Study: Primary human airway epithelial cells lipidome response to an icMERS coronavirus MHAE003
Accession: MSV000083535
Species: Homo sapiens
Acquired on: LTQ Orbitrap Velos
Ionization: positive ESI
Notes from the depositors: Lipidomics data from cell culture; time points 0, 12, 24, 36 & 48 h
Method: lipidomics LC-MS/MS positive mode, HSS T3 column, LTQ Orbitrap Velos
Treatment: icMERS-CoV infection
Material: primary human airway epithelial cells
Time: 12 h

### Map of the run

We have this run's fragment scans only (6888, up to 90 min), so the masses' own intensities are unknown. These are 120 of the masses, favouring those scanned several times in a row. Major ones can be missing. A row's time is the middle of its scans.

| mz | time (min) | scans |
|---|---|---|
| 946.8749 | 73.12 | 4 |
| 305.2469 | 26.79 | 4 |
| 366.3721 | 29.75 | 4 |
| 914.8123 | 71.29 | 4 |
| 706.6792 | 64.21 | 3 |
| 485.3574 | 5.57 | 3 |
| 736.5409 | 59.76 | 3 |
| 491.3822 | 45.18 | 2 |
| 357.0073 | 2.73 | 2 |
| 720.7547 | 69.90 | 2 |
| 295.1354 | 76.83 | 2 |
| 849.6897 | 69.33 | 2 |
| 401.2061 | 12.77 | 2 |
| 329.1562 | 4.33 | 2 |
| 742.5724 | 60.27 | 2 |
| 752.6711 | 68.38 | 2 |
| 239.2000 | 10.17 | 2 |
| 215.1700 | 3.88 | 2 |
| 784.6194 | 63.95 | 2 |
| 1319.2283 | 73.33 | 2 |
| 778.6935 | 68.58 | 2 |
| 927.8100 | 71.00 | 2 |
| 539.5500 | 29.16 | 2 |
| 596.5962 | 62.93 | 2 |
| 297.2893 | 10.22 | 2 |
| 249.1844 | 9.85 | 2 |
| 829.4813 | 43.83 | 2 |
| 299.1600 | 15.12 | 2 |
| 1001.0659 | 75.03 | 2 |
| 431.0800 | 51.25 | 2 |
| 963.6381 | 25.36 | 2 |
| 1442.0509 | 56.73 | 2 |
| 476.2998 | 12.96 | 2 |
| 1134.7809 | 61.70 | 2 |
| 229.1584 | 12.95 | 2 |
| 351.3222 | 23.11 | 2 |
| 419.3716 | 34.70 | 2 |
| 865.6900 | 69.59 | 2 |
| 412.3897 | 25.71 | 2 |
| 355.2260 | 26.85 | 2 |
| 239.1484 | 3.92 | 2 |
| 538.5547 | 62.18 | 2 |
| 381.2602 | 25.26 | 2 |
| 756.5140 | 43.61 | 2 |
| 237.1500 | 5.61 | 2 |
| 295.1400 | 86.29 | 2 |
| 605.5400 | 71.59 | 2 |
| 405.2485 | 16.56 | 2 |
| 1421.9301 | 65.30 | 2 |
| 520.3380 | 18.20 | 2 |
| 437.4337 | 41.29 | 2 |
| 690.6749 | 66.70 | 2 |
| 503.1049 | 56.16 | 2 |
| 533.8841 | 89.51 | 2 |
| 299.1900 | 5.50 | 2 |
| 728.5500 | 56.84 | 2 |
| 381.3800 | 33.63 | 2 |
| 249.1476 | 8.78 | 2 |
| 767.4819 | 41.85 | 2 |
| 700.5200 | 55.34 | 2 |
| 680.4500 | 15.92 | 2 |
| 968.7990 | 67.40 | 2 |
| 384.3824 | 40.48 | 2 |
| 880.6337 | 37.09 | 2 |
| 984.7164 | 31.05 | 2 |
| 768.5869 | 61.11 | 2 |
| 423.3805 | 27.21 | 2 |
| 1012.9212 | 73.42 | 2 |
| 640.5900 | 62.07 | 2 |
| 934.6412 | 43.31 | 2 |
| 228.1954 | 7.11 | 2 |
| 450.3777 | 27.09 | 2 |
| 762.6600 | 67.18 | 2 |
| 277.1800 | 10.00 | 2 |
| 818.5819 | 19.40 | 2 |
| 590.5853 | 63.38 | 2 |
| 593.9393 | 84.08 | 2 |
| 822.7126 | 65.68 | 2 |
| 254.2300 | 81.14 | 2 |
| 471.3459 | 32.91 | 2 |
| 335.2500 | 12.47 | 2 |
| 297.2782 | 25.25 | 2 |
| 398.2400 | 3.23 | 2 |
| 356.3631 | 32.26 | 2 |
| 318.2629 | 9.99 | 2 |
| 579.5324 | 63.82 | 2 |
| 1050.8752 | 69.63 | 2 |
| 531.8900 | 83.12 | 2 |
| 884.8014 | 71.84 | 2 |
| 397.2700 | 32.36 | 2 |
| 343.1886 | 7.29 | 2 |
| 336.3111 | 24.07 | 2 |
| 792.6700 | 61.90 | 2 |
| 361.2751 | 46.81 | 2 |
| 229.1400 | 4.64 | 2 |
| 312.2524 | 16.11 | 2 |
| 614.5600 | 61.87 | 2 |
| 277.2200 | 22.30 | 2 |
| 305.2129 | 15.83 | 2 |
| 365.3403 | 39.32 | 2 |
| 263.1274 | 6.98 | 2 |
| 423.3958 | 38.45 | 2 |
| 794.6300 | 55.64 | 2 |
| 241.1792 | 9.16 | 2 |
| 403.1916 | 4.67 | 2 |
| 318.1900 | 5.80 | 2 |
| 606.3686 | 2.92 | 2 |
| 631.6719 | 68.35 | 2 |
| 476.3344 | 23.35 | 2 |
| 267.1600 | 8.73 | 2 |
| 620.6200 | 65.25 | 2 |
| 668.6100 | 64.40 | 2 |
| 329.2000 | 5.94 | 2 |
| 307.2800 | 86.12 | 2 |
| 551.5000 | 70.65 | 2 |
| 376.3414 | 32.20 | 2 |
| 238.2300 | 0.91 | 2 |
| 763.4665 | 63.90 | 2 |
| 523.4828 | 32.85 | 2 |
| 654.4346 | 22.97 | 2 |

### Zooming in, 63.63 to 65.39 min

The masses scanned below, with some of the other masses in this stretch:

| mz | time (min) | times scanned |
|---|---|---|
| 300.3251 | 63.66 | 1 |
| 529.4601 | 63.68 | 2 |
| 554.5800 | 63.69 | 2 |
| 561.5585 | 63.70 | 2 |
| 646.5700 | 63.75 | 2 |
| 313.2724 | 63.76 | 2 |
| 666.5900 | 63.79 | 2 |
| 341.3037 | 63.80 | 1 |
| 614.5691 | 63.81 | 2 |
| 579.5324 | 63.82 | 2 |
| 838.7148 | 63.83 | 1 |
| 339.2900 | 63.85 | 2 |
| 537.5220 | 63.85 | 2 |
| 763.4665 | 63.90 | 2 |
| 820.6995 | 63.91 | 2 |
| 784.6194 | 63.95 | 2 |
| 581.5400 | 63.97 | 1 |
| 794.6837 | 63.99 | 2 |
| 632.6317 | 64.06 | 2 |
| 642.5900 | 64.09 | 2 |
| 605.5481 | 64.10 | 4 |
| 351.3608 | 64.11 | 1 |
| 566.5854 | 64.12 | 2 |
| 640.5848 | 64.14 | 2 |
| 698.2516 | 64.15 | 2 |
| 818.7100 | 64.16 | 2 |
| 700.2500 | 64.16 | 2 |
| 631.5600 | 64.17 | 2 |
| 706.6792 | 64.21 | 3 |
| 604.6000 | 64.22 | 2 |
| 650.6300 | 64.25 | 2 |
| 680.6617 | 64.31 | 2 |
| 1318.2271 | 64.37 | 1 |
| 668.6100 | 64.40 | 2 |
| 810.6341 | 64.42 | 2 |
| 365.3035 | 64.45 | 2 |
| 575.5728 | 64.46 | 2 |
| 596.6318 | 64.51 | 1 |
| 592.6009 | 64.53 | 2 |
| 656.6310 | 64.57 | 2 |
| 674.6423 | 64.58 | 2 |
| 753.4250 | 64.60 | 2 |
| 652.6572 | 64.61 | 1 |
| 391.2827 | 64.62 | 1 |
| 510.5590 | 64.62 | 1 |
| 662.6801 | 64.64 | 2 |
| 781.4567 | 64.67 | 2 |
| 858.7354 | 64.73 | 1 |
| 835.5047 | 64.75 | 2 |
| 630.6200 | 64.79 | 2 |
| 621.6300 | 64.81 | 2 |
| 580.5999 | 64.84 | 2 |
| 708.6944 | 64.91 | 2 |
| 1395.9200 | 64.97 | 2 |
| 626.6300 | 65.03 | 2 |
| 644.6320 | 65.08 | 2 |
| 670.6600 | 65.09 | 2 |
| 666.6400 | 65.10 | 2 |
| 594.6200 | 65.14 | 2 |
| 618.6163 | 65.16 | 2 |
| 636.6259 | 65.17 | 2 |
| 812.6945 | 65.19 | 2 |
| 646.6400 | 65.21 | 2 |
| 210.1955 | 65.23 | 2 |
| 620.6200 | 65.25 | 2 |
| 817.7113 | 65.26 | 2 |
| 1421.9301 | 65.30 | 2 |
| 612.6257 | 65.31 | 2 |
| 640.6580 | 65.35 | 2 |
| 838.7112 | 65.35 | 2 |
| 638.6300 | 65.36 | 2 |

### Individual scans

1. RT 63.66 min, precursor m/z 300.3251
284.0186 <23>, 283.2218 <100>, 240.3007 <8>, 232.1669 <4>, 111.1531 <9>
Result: Best ion formula, uncertain: C19H42NO+. This scan alone may not settle the call.

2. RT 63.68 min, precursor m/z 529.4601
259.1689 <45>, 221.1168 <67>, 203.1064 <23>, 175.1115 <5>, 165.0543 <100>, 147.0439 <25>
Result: [M+H]+ of C35H60O3; a weak lead is CCCCCCCCCCCCCCCCCCOC(=O)C=Cc1cc(C(C)(C)C)c(O)c(C(C)(C)C)c1 or something close to it. Class: Fatty Acyls.
Fragment ions:
  259.1689 C17H23O2+
  221.1168 C13H17O3+
  203.1064 C13H15O2+
  175.1115 C12H15O+
  165.0543 C9H9O3+
  147.0439 C9H7O2+

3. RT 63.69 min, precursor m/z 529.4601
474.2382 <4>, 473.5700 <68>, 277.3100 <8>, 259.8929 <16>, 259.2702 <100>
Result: Composition C35H61O3+; not identified further. This scan alone may not settle the call. Much of the strong signal is not assigned to this ion.

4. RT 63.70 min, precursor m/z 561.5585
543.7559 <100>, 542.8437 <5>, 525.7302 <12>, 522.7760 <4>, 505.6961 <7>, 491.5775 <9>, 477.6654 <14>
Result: Best ion formula, uncertain: C38H73O2+. This scan alone may not settle the call. Much of the strong signal is not assigned to this ion.

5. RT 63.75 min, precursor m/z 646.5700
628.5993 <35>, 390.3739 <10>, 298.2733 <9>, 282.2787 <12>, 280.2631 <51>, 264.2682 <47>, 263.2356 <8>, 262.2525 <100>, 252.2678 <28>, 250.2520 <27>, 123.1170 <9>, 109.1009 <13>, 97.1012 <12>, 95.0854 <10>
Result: Likely inorganic or metal-containing ion. This scan alone may not settle the call.

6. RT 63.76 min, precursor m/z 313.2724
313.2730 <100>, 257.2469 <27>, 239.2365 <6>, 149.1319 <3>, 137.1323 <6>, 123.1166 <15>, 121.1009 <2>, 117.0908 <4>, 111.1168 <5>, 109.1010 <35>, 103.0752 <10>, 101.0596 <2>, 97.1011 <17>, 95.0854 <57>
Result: Likely the lipid MG 16:0 (C19H38O4, [M+H-H2O]+).
Fragment ions:
  313.2730 C19H37O3+ precursor
  257.2469 C16H33O2+ (C3H4O lost)
  239.2365 C16H31O+ (C3H6O2 lost)
  149.1319 C11H17+
  137.1323 C10H17+ (C9H20O3 lost)
  123.1166 C9H15+ (C10H22O3 lost)
  121.1009 C9H13+
  117.0908 C6H13O2+ (C13H24O lost)
  111.1168 C8H15+
  109.1010 C8H13+
  103.0752 C5H11O2+
  101.0596 C5H9O2+
  97.1011 C7H13+
  95.0854 C7H11+

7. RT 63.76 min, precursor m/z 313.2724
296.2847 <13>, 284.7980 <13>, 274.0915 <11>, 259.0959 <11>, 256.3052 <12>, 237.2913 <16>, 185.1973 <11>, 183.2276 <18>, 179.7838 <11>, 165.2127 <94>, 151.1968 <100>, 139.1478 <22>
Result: Composition C19H37O3+; not identified further. This scan alone may not settle the call. Much of the strong signal is not assigned to this ion.

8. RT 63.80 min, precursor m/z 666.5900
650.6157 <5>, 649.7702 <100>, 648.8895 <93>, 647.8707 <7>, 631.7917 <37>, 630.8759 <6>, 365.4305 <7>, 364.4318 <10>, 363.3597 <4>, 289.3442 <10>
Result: Likely inorganic or metal-containing ion.

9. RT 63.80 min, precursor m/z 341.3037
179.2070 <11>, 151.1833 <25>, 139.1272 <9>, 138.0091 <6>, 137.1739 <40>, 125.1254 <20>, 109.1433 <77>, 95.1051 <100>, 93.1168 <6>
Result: Best ion formula, uncertain: C21H41O3+. This scan alone may not settle the call. Much of the strong signal is not assigned to this ion.

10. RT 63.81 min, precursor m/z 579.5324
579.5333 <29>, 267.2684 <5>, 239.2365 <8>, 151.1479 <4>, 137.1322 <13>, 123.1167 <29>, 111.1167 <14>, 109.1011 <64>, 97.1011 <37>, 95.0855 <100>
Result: Best ion formula, uncertain: C37H71O4+.
Fragment ions:
  579.5333 C37H71O4+ precursor
  267.2684 C18H35O+
  239.2365 C16H31O+
  151.1479 C11H19+
  137.1322 C10H17+
  123.1167 C9H15+
  111.1167 C8H15+
  109.1011 C8H13+
  97.1011 C7H13+
  95.0855 C7H11+

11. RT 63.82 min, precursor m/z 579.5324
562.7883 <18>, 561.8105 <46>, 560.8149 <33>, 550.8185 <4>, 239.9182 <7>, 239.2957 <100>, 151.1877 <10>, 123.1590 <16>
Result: Composition C37H71O4+; not identified further. This scan alone may not settle the call.

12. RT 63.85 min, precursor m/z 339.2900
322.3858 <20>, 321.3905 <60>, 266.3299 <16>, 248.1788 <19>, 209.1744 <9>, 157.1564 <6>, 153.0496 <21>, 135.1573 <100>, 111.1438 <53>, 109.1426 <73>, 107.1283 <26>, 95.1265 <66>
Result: Composition C21H39O3+; not identified further. This scan alone may not settle the call. Much of the strong signal is not assigned to this ion.

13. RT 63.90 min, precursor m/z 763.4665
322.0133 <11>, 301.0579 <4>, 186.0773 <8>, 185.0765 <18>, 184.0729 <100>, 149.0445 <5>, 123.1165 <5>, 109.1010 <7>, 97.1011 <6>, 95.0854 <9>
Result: Fragments with one fitting formula: 109.1010 C8H13+, 97.1011 C7H13+, 95.0854 C7H11+.

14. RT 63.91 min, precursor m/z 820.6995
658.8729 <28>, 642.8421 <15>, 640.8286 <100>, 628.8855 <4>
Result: Composition C50H94NO7+; not identified further. This scan alone may not settle the call. Much of the strong signal is not assigned to this ion.

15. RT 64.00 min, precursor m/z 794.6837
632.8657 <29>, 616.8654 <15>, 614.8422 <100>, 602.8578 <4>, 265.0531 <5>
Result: Composition C48H92NO7+; not identified further. This scan alone may not settle the call. Much of the strong signal is not assigned to this ion.

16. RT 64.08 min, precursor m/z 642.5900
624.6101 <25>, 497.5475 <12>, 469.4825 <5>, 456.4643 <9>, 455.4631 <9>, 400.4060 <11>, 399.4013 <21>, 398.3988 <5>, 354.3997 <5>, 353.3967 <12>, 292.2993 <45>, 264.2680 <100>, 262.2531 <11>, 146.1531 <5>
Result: Ranked ion formulas (unconfirmed): C41H76N3O2+ 0.14. Fragments with one fitting formula: 146.1531 C8H20NO+.

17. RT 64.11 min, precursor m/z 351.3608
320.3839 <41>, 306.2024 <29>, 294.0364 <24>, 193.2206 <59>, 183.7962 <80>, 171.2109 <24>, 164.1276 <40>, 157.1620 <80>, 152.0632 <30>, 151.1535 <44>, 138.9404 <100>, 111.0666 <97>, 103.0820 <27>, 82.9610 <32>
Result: Fragments with one fitting formula: 171.2109 C12H27+.

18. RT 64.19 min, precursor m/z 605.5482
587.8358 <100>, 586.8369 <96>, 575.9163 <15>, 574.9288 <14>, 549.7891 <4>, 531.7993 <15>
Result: Likely inorganic or metal-containing ion.

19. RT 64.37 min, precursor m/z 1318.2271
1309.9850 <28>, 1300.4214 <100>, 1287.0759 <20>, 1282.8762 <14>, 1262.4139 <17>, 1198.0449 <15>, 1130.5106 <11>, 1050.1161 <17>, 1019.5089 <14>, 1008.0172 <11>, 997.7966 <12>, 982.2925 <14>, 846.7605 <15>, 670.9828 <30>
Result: Best ion formula, uncertain: C84H162N2NaO6+. Another ion of the same compound would help confirm this. Much of the strong signal is not assigned to this ion.

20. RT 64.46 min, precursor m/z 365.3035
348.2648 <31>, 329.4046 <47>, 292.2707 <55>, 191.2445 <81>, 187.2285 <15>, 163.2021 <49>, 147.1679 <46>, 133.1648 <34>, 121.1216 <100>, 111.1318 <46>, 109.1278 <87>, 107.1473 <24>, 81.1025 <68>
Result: Composition C23H41O3+; not identified further. This scan alone may not settle the call. Much of the strong signal is not assigned to this ion.

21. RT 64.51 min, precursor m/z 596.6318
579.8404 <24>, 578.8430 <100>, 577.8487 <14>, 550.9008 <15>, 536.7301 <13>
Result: Best ion formula, uncertain: C39H82NO2+.

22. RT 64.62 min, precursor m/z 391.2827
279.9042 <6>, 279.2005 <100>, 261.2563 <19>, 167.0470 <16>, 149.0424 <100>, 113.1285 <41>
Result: Likely formula C24H38O4 ([M+H]+, ion C24H39O4+). Much of the strong signal is not assigned to this ion.

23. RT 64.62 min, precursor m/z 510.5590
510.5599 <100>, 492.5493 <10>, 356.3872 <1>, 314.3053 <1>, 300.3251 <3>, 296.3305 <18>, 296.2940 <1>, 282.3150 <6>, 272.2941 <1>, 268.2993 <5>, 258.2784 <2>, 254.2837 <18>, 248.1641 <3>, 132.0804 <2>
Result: Likely formula C34H71NO ([M+H]+, ion C34H72NO+).
Fragment ions:
  510.5599 C34H72NO+ precursor
  492.5493 C34H70N+ (H2O lost)
  356.3872 C23H50NO+ (C11H22 lost)
  300.3251 C19H42NO+
  296.3305 C20H42N+
  282.3150 C19H40N+
  272.2941 C17H38NO+
  268.2993 C18H38N+
  258.2784 C16H36NO+
  254.2837 C17H36N+

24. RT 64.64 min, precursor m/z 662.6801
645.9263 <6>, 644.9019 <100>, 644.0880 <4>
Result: Likely inorganic or metal-containing ion. This scan alone may not settle the call.

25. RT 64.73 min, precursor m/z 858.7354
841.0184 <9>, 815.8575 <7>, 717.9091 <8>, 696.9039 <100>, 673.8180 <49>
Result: Best ion formula, uncertain: C50H100NO9+. Much of the strong signal is not assigned to this ion.

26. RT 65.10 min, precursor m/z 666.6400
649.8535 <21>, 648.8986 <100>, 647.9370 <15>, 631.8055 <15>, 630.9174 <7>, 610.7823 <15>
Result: Best ion formula, uncertain: C42H84NO4+. This scan alone may not settle the call.

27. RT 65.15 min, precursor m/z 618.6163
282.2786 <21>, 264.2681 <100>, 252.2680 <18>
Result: Composition C41H80NO2+; not identified further. Class: Sphingolipids.
Fragment ions:
  282.2786 C18H36NO+
  264.2681 C18H34N+
  252.2680 C17H34N+

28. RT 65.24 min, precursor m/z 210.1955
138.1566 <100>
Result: Composition C12H24N3+; not identified further. This scan alone may not settle the call. Much of the strong signal is not assigned to this ion.

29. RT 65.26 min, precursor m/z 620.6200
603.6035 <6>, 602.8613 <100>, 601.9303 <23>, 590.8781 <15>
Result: Likely inorganic or metal-containing ion.

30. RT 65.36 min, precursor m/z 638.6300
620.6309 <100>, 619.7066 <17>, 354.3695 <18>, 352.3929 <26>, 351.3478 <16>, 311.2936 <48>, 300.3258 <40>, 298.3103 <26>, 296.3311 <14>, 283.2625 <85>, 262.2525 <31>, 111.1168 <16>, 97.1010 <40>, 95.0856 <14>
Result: Fragments with one fitting formula: 111.1168 C8H15+, 97.1010 C7H13+, 95.0856 C7H11+.

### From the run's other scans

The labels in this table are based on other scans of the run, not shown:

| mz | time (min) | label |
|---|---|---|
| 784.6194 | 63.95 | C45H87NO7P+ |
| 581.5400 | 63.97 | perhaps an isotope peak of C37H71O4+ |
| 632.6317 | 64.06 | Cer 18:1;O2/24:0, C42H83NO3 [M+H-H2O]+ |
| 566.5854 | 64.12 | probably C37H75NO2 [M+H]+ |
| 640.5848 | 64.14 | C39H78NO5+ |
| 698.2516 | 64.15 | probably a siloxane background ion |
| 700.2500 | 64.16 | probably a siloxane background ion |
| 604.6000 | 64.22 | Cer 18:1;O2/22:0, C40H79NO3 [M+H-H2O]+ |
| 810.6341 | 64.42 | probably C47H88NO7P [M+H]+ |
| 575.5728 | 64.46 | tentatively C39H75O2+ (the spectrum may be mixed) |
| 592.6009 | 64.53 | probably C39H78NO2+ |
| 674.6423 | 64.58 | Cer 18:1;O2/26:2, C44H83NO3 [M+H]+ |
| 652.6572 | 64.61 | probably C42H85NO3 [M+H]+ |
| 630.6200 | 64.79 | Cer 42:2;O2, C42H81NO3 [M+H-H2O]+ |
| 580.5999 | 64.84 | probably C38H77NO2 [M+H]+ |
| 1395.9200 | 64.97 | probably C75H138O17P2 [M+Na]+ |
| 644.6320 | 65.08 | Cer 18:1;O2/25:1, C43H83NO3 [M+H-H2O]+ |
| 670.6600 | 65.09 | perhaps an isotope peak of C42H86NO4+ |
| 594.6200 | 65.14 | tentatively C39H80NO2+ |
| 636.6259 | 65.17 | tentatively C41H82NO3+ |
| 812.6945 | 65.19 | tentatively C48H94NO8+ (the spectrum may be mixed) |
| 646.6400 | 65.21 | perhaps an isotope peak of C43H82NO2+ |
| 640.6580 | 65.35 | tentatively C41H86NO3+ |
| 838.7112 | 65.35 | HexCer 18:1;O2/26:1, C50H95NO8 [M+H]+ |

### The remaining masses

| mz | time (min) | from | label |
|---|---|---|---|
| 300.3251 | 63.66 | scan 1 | tentatively C19H42NO+ |
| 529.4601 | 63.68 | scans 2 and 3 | tentatively CCCCCCCCCCCCCCCCCCOC(=O)C=Cc1cc(C(C)(C)C)c(O)c(C(C)(C)C)c1 or an isomer, C35H60O3 [M+H]+, usually a lab contaminant |
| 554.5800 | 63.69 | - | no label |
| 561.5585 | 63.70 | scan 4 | tentatively C38H73O2+ (the spectrum may be mixed) |
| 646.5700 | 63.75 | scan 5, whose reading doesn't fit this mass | no label |
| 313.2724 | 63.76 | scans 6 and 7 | likely MG 16:0, C19H38O4 [M+H-H2O]+ |
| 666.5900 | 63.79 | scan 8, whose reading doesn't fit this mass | no label |
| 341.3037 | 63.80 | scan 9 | tentatively C21H41O3+ (the spectrum may be mixed) |
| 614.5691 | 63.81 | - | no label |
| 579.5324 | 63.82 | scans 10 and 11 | tentatively C37H71O4+ |
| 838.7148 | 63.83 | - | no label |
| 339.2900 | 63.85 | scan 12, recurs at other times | probably C21H39O3+ (the spectrum may be mixed) (perhaps background, or a peak's tail) |
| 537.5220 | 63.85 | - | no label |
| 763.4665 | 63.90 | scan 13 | no label |
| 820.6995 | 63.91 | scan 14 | probably C50H94NO7+ (the spectrum may be mixed) |
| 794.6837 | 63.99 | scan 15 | probably C48H92NO7+ (the spectrum may be mixed) |
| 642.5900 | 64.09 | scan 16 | no label |
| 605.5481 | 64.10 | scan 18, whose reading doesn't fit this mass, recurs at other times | no label (perhaps background, or a peak's tail) |
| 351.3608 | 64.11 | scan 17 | no label |
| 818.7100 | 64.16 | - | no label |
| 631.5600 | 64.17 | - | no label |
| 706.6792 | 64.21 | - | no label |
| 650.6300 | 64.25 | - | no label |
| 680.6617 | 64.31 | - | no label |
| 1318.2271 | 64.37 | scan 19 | tentatively C84H162N2NaO6+ (the spectrum may be mixed) |
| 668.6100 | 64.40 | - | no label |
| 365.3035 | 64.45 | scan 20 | probably C23H41O3+ (the spectrum may be mixed) |
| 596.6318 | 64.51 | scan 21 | tentatively C39H82NO2+ |
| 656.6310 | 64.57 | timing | probably [M+H-H2O]+ of the molecule that gives 674.6423 (Cer 18:1;O2/26:2) |
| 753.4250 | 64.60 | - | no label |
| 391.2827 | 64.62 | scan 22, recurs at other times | probably C24H38O4 [M+H]+ (the spectrum may be mixed) (perhaps background, or a peak's tail) |
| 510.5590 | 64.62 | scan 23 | probably C34H71NO [M+H]+ |
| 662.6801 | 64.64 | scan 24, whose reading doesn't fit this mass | no label |
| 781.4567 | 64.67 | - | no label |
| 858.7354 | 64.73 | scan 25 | tentatively C50H100NO9+ (the spectrum may be mixed) |
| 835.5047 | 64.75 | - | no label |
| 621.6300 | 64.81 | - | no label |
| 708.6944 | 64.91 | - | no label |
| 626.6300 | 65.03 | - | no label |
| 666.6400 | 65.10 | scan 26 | tentatively C42H84NO4+ |
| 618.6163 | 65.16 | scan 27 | C41H80NO2+ |
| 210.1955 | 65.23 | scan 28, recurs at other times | probably C12H24N3+ (the spectrum may be mixed) (perhaps background, or a peak's tail) |
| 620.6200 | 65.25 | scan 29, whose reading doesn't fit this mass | no label |
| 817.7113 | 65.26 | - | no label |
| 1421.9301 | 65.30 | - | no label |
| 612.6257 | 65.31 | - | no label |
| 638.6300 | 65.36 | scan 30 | no label |

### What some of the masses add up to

- At 64.58 min, 2 masses probably come from one molecule, Cer 18:1;O2/26:2 (C44H83NO3): 674.6423 [M+H]+ and 656.6310 [M+H-H2O]+.